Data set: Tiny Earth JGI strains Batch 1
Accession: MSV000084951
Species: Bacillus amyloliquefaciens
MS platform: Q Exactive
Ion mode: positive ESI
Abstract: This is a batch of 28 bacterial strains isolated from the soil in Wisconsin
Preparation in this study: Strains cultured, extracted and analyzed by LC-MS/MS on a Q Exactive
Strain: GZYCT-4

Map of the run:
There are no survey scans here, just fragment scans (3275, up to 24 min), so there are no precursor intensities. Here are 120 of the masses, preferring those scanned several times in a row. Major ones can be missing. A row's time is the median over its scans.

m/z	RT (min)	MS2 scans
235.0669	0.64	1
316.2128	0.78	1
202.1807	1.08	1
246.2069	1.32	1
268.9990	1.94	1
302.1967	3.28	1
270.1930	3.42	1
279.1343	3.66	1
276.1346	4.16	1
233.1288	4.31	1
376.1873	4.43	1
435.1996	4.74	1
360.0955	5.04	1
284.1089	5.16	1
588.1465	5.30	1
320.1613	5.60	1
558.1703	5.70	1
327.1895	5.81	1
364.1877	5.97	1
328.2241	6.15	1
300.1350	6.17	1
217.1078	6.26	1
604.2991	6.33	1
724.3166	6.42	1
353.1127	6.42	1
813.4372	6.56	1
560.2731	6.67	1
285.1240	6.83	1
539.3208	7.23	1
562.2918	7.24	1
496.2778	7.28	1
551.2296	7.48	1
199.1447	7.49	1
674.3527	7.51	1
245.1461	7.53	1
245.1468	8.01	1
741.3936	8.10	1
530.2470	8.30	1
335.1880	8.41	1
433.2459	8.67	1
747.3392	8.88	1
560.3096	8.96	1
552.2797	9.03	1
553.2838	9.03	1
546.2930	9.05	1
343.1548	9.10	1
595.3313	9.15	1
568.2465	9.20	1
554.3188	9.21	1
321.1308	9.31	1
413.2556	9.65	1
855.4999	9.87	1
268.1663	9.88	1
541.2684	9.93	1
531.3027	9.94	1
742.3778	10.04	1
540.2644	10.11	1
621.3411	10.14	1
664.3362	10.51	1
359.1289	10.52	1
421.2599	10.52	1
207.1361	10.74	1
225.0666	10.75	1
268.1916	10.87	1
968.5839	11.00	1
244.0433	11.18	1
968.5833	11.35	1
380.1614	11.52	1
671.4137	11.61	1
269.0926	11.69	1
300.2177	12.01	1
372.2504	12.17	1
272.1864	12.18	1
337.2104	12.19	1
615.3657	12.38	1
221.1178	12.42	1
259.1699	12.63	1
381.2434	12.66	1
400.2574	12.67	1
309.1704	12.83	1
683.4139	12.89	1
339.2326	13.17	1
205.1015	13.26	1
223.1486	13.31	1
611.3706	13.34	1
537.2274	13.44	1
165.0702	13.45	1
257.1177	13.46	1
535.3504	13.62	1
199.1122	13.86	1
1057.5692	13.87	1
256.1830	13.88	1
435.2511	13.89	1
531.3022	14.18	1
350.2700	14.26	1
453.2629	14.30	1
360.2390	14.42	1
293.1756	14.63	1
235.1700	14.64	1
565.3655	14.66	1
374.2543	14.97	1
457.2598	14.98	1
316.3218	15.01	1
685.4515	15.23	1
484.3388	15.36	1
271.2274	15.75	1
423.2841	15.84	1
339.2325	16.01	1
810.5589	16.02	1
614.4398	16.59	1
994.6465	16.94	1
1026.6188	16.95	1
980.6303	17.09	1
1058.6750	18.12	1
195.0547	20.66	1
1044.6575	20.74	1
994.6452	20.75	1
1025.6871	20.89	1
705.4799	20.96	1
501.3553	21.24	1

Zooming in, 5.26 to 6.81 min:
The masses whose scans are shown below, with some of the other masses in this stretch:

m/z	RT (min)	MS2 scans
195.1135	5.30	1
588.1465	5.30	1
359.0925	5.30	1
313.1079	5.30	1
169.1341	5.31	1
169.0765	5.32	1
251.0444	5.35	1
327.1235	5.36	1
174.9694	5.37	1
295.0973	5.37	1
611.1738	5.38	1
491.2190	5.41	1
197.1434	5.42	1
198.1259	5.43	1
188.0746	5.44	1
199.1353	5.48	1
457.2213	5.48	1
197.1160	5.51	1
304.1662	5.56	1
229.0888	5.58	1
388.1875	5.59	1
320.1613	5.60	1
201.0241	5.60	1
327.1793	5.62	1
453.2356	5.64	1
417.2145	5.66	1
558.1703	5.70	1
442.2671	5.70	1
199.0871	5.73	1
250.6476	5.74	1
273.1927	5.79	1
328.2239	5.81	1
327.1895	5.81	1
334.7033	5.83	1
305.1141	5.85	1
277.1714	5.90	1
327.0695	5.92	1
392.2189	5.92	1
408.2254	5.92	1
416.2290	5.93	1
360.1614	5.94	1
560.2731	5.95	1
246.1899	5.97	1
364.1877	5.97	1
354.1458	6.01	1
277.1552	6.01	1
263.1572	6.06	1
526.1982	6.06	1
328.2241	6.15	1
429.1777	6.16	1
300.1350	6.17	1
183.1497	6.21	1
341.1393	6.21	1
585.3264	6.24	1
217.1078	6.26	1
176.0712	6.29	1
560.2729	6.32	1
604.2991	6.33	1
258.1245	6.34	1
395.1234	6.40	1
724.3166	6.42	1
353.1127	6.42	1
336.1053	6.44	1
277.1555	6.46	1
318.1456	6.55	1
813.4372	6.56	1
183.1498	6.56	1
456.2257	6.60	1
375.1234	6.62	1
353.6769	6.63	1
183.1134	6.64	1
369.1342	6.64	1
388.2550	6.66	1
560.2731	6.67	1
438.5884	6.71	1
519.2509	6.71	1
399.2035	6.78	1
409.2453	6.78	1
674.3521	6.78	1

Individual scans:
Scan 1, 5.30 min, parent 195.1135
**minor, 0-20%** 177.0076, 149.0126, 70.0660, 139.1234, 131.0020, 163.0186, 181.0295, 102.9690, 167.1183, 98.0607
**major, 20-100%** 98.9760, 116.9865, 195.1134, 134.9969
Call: Tentative composition C10H15N2O2+. Much of the strong signal is not assigned to this ion.

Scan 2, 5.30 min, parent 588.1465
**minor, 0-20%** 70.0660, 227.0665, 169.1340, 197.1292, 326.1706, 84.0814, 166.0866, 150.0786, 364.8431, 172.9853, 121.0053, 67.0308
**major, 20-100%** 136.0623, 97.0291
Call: [M+H]+ of C20H26N7O12P; a weak lead is CC1(OP(=O)(O)OCC2OC(n3cnc4c(N)ncnc43)C(O)C2O)C(CO)OC(n2ccc(=O)[nH]c2=O)C1O or something close to it.
Peak assignments:
- 136.0623 = C5H6N5+
- 97.0291 = C5H5O2+
- 70.0660 = C4H8N+

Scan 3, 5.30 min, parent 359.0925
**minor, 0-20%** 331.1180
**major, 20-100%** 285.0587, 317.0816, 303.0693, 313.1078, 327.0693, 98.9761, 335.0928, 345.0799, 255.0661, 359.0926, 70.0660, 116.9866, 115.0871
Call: Losses from the precursor: C2H2O to 317.0816. By mass alone: 115.0871 C5H11N2O+.

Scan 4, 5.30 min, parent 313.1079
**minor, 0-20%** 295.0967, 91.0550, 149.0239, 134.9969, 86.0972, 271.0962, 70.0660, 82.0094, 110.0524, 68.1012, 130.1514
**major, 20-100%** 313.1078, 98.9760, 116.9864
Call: Tentative composition C18H17O5+. This ion alone may not settle the call.

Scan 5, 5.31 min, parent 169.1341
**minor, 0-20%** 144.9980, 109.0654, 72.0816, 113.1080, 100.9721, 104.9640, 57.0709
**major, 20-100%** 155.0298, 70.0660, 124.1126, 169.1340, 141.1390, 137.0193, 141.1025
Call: Tentative composition C9H17N2O+.
Peak assignments:
- 169.1340 = C9H17N2O+ (precursor)
- 141.1390 = C8H17N2+ (loss of CO)
- 141.1025 = C7H13N2O+ (loss of C2H4)
- 124.1126 = C8H14N+ (loss of CH3NO)
- 113.1080 = C6H13N2+ (loss of C3H4O)
- 109.0654 = C7H9O+ (loss of C2H8N2)
- 72.0816 = C4H10N+ (loss of C5H7NO)
- 70.0660 = C4H8N+ (loss of C5H9NO)
- 57.0709 = C4H9+

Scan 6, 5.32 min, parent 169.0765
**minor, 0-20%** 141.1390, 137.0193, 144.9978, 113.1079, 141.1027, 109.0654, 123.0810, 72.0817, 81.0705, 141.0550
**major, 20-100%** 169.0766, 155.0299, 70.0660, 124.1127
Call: Tentative composition C11H9N2+. This spectrum alone may not be enough to confirm it.

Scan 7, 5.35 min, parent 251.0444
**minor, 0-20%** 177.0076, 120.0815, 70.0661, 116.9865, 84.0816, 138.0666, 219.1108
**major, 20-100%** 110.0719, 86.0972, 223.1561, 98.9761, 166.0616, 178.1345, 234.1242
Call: By mass alone: 110.0719 C5H8N3+, 86.0972 C5H12N+. Often a marker: 110.0719 (histidine immonium), 86.0972 (leucine or isoleucine immonium); isomers are possible.

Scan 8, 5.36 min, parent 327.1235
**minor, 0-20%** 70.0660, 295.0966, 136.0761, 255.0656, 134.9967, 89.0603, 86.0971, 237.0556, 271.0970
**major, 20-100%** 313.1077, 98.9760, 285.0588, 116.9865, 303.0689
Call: Losses from the precursor: CH4O to 295.0966. By mass alone: 136.0761 C8H10NO+, 89.0603 C4H9O2+, 86.0971 C5H12N+.

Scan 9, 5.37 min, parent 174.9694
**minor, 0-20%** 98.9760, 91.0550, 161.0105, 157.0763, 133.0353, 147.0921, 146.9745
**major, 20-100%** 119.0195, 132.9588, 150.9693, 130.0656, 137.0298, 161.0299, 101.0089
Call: Probably not a sample metabolite as such: iron adduct ion, FeC4H7O4+.

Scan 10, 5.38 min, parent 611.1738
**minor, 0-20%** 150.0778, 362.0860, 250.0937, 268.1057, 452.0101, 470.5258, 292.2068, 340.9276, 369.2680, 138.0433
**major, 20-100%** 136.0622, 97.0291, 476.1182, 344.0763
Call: C21H28N10O10P+; most likely C21H27N10O10P as [M+H]+. No structure assigned. Likely class: Purine nucleotides.
Peak assignments:
- 362.0860 = C13H12N7O6+
- 150.0778 = C6H8N5+
- 136.0622 = C5H6N5+
- 97.0291 = C5H5O2+

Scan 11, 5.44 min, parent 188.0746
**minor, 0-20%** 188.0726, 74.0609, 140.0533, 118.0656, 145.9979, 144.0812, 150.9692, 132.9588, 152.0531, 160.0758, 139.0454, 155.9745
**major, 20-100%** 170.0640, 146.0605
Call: C8H14NO2S+; most likely C8H13NO2S as [M+H]+. No structure assigned. Likely class: Azoles.
Peak assignments:
- 188.0726 = C8H14NO2S+ (precursor)
- 170.0640 = C8H12NOS+ (loss of H2O)
- 140.0533 = C7H10NS+ (loss of CH4O2)
- 118.0656 = C8H8N+
- 74.0609 = C3H8NO+

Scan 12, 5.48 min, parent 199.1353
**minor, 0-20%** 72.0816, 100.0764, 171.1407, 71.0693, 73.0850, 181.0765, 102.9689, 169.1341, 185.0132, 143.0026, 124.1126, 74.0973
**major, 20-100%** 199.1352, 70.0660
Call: Losses from the precursor: CO to 171.1407. By mass alone: 124.1126 C8H14N+.

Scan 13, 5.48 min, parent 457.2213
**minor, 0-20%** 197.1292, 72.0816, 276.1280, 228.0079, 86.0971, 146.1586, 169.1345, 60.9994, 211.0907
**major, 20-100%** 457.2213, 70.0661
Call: By mass alone: 169.1345 C9H17N2O+, 86.0971 C5H12N+. Often a marker: 86.0971 (leucine or isoleucine immonium); isomers are possible.

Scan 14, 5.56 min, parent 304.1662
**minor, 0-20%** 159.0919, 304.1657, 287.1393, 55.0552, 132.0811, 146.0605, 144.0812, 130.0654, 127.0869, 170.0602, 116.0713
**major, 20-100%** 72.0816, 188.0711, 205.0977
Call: Neutral formula C16H21N3O3 ([M+H]+); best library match Val-trp, SMILES CC(C)C(N)C(=O)NC(Cc1c[nH]c2ccccc12)C(=O)O.
Peak assignments:
- 304.1657 = C16H22N3O3+ (precursor)
- 287.1393 = C16H19N2O3+ (loss of NH3)
- 205.0977 = C11H13N2O2+ (loss of C5H9NO)
- 188.0711 = C11H10NO2+
- 170.0602 = C11H8NO+
- 159.0919 = C10H11N2+ tryptophan immonium
- 146.0605 = C9H8NO+
- 144.0812 = C10H10N+
- 132.0811 = C9H10N+
- 130.0654 = C9H8N+ indolylmethyl (quinolinium)
- 127.0869 = C6H11N2O+
- 116.0713 = C5H10NO2+
- 72.0816 = C4H10N+ valine immonium
- 55.0552 = C4H7+

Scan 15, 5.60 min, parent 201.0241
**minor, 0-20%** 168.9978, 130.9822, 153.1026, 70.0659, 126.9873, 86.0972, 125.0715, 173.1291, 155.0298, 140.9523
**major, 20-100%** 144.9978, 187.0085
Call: Losses from the precursor: CH4O to 168.9978.

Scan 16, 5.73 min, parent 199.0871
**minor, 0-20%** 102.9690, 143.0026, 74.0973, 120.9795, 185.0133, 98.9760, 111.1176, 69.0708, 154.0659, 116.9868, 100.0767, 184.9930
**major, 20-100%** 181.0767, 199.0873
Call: C12H11N2O+; most likely C12H10N2O as [M+H]+. No structure assigned.
Peak assignments:
- 199.0873 = C12H11N2O+ (precursor)
- 181.0767 = C12H9N2+ (loss of H2O)

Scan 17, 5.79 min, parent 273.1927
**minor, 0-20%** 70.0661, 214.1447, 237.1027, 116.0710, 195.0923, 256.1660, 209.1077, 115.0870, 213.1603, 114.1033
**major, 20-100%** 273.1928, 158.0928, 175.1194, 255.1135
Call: C12H25N4O3+; most likely C12H24N4O3 as [M+H]+. No structure assigned. Likely class: Carboxylic acids and derivatives.
Peak assignments:
- 273.1928 = C12H25N4O3+ (precursor)
- 256.1660 = C12H22N3O3+ (loss of NH3)
- 214.1447 = C11H20NO3+ (loss of CH5N3)
- 213.1603 = C11H21N2O2+ (loss of CH4N2O)
- 175.1194 = C6H15N4O2+ (loss of C6H10O)
- 158.0928 = C6H12N3O2+
- 116.0710 = C5H10NO2+
- 115.0870 = C5H11N2O+
- 114.1033 = C5H12N3+
- 70.0661 = C4H8N+

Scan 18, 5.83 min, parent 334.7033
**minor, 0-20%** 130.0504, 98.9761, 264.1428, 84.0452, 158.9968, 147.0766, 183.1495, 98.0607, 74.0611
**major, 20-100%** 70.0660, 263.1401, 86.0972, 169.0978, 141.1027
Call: By mass alone: 130.0504 C5H8NO3+, 86.0972 C5H12N+. Often a marker: 86.0972 (leucine or isoleucine immonium); isomers are possible.

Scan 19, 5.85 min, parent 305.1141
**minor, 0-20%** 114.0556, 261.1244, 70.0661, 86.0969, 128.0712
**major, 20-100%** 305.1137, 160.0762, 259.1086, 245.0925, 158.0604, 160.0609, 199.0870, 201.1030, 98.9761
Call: C15H17N2O5+; most likely C15H16N2O5 as [M+H]+. No structure assigned.
Peak assignments:
- 305.1137 = C15H17N2O5+ (precursor)
- 261.1244 = C14H17N2O3+ (loss of CO2)
- 259.1086 = C14H15N2O3+ (loss of CH2O2)
- 245.0925 = C13H13N2O3+ (loss of C2H4O2)
- 201.1030 = C12H13N2O+
- 199.0870 = C12H11N2O+
- 160.0762 = C10H10NO+
- 160.0609 = C6H10NO4+
- 158.0604 = C10H8NO+
- 128.0712 = C6H10NO2+
- 114.0556 = C5H8NO2+
- 86.0969 = C5H12N+
- 70.0661 = C4H8N+

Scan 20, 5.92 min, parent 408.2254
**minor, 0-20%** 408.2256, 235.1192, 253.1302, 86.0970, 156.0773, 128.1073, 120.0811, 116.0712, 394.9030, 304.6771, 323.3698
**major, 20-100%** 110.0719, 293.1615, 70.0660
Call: C19H30N5O5+; most likely C19H29N5O5 as [M+H]+. No structure assigned.
Peak assignments:
- 408.2256 = C19H30N5O5+ (precursor)
- 293.1615 = C14H21N4O3+
- 253.1302 = C11H17N4O3+
- 235.1192 = C11H15N4O2+
- 110.0719 = C5H8N3+
- 86.0970 = C5H12N+
- 70.0660 = C4H8N+
Ranked candidates for C19H29N5O5 [M+H]+:
- 9% CCC(C)C(NC(C)=O)C(=O)NC(Cc1cnc[nH]1)C(=O)N1CCCC1C(=O)O (in silico)
- 6% CC(=O)NC(CC(C)C)C(=O)NC(Cc1cnc[nH]1)C(=O)N1CCCC1C(=O)O (in silico)
- 85% none of these

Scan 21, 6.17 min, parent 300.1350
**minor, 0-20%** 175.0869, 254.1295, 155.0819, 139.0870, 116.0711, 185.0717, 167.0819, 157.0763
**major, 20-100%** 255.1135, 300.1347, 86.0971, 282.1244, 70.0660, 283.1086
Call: The ion is C16H18N3O3+.
Peak assignments:
- 300.1347 = C16H18N3O3+ (precursor)
- 283.1086 = C16H15N2O3+ (loss of NH3)
- 282.1244 = C16H16N3O2+ (loss of H2O)
- 255.1135 = C15H15N2O2+ (loss of CH3NO)
- 254.1295 = C15H16N3O+ (loss of CH2O2)
- 185.0717 = C11H9N2O+
- 175.0869 = C10H11N2O+
- 167.0819 = C8H11N2O2+
- 157.0763 = C10H9N2+
- 155.0819 = C7H11N2O2+
- 139.0870 = C7H11N2O+
- 116.0711 = C5H10NO2+
- 86.0971 = C5H12N+
- 70.0660 = C4H8N+
Ranked candidates for C16H17N3O3 [M+H]+:
- 19% O=C1C2CC3(O)c4ccccc4NC3N2C(=O)C2CCCN12
- 81% none of these

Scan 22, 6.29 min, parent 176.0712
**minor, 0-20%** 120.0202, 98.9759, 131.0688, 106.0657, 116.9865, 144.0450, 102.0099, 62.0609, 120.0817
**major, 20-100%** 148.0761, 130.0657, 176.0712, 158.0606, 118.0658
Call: C10H10NO2+; most likely C10H9NO2 as [M+H]+. No structure assigned.
Peak assignments:
- 176.0712 = C10H10NO2+ (precursor)
- 158.0606 = C10H8NO+ (loss of H2O)
- 148.0761 = C9H10NO+ (loss of CO)
- 130.0657 = C9H8N+ (loss of CH2O2)
- 118.0658 = C8H8N+ (loss of C2H2O2)

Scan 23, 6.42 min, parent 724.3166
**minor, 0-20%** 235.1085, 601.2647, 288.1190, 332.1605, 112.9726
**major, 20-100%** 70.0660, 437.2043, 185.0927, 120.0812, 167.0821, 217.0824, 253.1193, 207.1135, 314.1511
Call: C31H46N7O13+; most likely C31H45N7O13 as [M+H]+. No structure assigned. Likely class: Polypeptides.
Peak assignments:
- 601.2647 = C28H37N6O9+
- 314.1511 = C17H20N3O3+
- 288.1190 = C9H16N6O5+•
- 253.1193 = C12H17N2O4+
- 235.1085 = C12H15N2O3+
- 217.0824 = C8H13N2O5+
- 207.1135 = C11H15N2O2+
- 185.0927 = C8H13N2O3+
- 167.0821 = C8H11N2O2+
- 120.0812 = C8H10N+
- 70.0660 = C4H8N+
Ranked candidates for C31H45N7O13 [M+H]+:
- 20% CC(NC(=O)C(CC(=O)O)NC(=O)C(N)C(C)O)C(=O)N1CCCC1C(=O)NC(CO)C(=O)NC(Cc1ccccc1)C(=O)NC(CO)C(=O)O (in silico)
- 80% none of these

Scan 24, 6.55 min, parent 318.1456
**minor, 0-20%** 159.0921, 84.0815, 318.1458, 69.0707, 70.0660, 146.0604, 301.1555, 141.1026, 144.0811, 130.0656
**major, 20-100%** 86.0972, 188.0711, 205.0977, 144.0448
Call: C16H20N3O4+; most likely C16H19N3O4 as [M+H]+. No structure assigned. Likely class: Carboxylic acids and derivatives.
Peak assignments:
- 318.1458 = C16H20N3O4+ (precursor)
- 205.0977 = C11H13N2O2+
- 188.0711 = C11H10NO2+
- 159.0921 = C10H11N2+
- 146.0604 = C9H8NO+
- 144.0448 = C9H6NO+
- 86.0972 = C5H12N+
- 84.0815 = C5H10N+
- 70.0660 = C4H8N+
- 69.0707 = C5H9+

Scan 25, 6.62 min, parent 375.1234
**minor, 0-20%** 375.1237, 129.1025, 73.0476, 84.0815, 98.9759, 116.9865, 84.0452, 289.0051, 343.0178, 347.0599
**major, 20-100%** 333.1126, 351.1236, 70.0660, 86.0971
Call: Losses from the precursor: C2H2O to 333.1126. By mass alone: 129.1025 C6H13N2O+, 86.0971 C5H12N+, 84.0815 C5H10N+. Often a marker: 86.0971 (leucine or isoleucine immonium); isomers are possible.

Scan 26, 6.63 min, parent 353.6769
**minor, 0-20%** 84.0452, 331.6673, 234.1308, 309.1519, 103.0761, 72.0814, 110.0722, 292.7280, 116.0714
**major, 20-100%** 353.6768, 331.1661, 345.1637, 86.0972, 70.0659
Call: By mass alone: 116.0714 C5H10NO2+, 103.0761 C5H11O2+, 86.0972 C5H12N+, 72.0814 C4H10N+. Often a marker: 86.0972 (leucine or isoleucine immonium); isomers are possible.

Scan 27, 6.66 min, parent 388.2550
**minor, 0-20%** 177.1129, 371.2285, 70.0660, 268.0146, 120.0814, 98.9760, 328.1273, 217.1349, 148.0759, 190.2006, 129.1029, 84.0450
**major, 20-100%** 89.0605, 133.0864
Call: [M+NH4]+ of C16H34O9, probably Octaethylene glycol, OCCOCCOCCOCCOCCOCCOCCOCCO. Likely class: Organooxygen compounds.
Peak assignments:
- 371.2285 = C16H35O9+ (loss of NH3)
- 177.1129 = C8H17O4+
- 133.0864 = C6H13O3+
- 89.0605 = C4H9O2+
Ranked candidates for C16H34O9 [M+NH4]+:
- 89% Octaethylene glycol, OCCOCCOCCOCCOCCOCCOCCOCCO
- 11% none of these

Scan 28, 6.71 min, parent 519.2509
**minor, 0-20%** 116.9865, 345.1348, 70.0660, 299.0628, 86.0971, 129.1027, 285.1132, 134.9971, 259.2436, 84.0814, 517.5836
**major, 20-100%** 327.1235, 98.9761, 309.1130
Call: By mass alone: 129.1027 C6H13N2O+, 86.0971 C5H12N+.

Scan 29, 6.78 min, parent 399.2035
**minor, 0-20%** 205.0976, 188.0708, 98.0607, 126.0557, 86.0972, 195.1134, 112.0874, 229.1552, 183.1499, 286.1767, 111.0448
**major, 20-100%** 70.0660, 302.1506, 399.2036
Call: [M+H]+ of C21H26N4O4; a weak lead is O=C(O)C(Cc1c[nH]c2ccccc12)NC(=O)C1CCCN1C(=O)C1CCCN1 or something close to it. Likely class: Polypeptides.
Peak assignments:
- 399.2036 = C21H27N4O4+ (precursor)
- 302.1506 = C16H20N3O3+ (loss of C5H7NO)
- 205.0976 = C11H13N2O2+
- 195.1134 = C10H15N2O2+
- 188.0708 = C11H10NO2+
- 126.0557 = C6H8NO2+
- 98.0607 = C5H8NO+
- 86.0972 = C5H12N+
- 70.0660 = C4H8N+

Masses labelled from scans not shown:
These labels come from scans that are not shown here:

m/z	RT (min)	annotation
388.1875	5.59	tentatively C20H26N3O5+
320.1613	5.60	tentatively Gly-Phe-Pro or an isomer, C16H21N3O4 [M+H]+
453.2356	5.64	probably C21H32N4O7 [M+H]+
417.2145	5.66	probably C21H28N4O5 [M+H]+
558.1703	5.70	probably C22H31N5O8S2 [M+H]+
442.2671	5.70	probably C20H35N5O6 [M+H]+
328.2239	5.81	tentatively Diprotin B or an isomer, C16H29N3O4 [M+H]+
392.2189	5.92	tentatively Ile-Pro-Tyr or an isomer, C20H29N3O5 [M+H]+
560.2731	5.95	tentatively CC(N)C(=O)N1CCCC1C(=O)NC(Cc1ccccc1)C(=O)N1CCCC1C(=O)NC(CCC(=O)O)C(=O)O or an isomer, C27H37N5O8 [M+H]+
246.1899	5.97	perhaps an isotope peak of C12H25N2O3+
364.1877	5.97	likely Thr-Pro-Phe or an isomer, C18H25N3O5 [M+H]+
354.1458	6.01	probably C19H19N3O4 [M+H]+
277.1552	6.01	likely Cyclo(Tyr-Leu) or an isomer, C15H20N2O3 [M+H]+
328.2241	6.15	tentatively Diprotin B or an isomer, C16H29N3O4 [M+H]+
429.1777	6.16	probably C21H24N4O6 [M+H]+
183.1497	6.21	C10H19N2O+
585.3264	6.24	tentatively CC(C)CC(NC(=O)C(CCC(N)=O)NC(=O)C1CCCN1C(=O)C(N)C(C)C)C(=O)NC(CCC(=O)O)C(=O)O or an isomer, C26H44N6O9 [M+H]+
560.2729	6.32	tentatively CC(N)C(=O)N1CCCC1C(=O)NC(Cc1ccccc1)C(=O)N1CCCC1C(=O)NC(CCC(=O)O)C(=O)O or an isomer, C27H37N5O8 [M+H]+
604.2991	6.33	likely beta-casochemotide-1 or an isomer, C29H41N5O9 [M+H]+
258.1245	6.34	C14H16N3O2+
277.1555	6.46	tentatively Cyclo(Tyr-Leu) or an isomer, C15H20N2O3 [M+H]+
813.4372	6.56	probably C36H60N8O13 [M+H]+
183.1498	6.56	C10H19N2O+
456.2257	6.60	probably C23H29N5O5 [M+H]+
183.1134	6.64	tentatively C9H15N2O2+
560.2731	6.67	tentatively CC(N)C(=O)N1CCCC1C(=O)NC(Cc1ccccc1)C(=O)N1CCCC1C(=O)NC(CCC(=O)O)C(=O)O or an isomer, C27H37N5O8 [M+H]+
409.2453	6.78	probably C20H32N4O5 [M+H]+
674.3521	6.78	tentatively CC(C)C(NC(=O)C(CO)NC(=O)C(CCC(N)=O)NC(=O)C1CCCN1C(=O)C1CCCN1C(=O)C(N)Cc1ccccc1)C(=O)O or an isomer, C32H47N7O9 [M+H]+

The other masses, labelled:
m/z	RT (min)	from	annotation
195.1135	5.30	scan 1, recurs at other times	tentatively C10H15N2O2+ (the spectrum may be mixed) (perhaps background, or a peak's tail)
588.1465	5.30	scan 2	tentatively CC1(OP(=O)(O)OCC2OC(n3cnc4c(N)ncnc43)C(O)C2O)C(CO)OC(n2ccc(=O)[nH]c2=O)C1O or an isomer, C20H26N7O12P [M+H]+
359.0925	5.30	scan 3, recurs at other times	unassigned (perhaps background, or a peak's tail)
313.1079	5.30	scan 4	tentatively C18H17O5+
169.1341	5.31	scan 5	tentatively C9H17N2O+
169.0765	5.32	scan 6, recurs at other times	tentatively C11H9N2+ (perhaps background, or a peak's tail)
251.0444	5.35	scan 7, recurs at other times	unassigned (perhaps background, or a peak's tail)
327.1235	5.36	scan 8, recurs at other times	unassigned (perhaps background, or a peak's tail)
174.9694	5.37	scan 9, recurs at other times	probably an iron adduct ion (perhaps background, or a peak's tail)
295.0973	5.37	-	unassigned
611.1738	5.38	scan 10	probably C21H27N10O10P [M+H]+
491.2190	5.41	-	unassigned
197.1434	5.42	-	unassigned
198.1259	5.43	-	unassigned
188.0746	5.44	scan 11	probably C8H13NO2S [M+H]+
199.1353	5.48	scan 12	unassigned
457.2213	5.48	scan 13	unassigned
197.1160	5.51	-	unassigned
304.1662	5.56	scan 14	putatively Val-trp, C16H21N3O3 [M+H]+
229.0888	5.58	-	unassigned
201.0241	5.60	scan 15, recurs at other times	unassigned (perhaps background, or a peak's tail)
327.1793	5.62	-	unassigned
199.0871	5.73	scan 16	probably C12H10N2O [M+H]+
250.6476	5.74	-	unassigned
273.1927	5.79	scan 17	probably C12H24N4O3 [M+H]+
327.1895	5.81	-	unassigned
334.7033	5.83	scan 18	unassigned
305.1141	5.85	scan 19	probably C15H16N2O5 [M+H]+
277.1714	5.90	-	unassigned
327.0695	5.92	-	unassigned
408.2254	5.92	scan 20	probably C19H29N5O5 [M+H]+
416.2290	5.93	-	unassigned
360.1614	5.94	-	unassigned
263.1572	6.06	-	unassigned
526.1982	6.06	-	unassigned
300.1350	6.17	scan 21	C16H18N3O3+
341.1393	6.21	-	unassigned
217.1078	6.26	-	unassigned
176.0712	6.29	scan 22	probably C10H9NO2 [M+H]+
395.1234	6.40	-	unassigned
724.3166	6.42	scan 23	probably C31H45N7O13 [M+H]+
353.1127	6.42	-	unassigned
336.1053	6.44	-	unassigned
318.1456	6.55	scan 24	probably C16H19N3O4 [M+H]+
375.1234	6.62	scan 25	unassigned
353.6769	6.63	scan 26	unassigned
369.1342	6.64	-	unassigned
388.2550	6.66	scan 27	likely Octaethylene glycol, C16H34O9 [M+NH4]+, usually a lab contaminant
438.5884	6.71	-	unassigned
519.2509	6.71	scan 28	unassigned
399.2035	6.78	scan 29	tentatively O=C(O)C(Cc1c[nH]c2ccccc12)NC(=O)C1CCCN1C(=O)C1CCCN1 or an isomer, C21H26N4O4 [M+H]+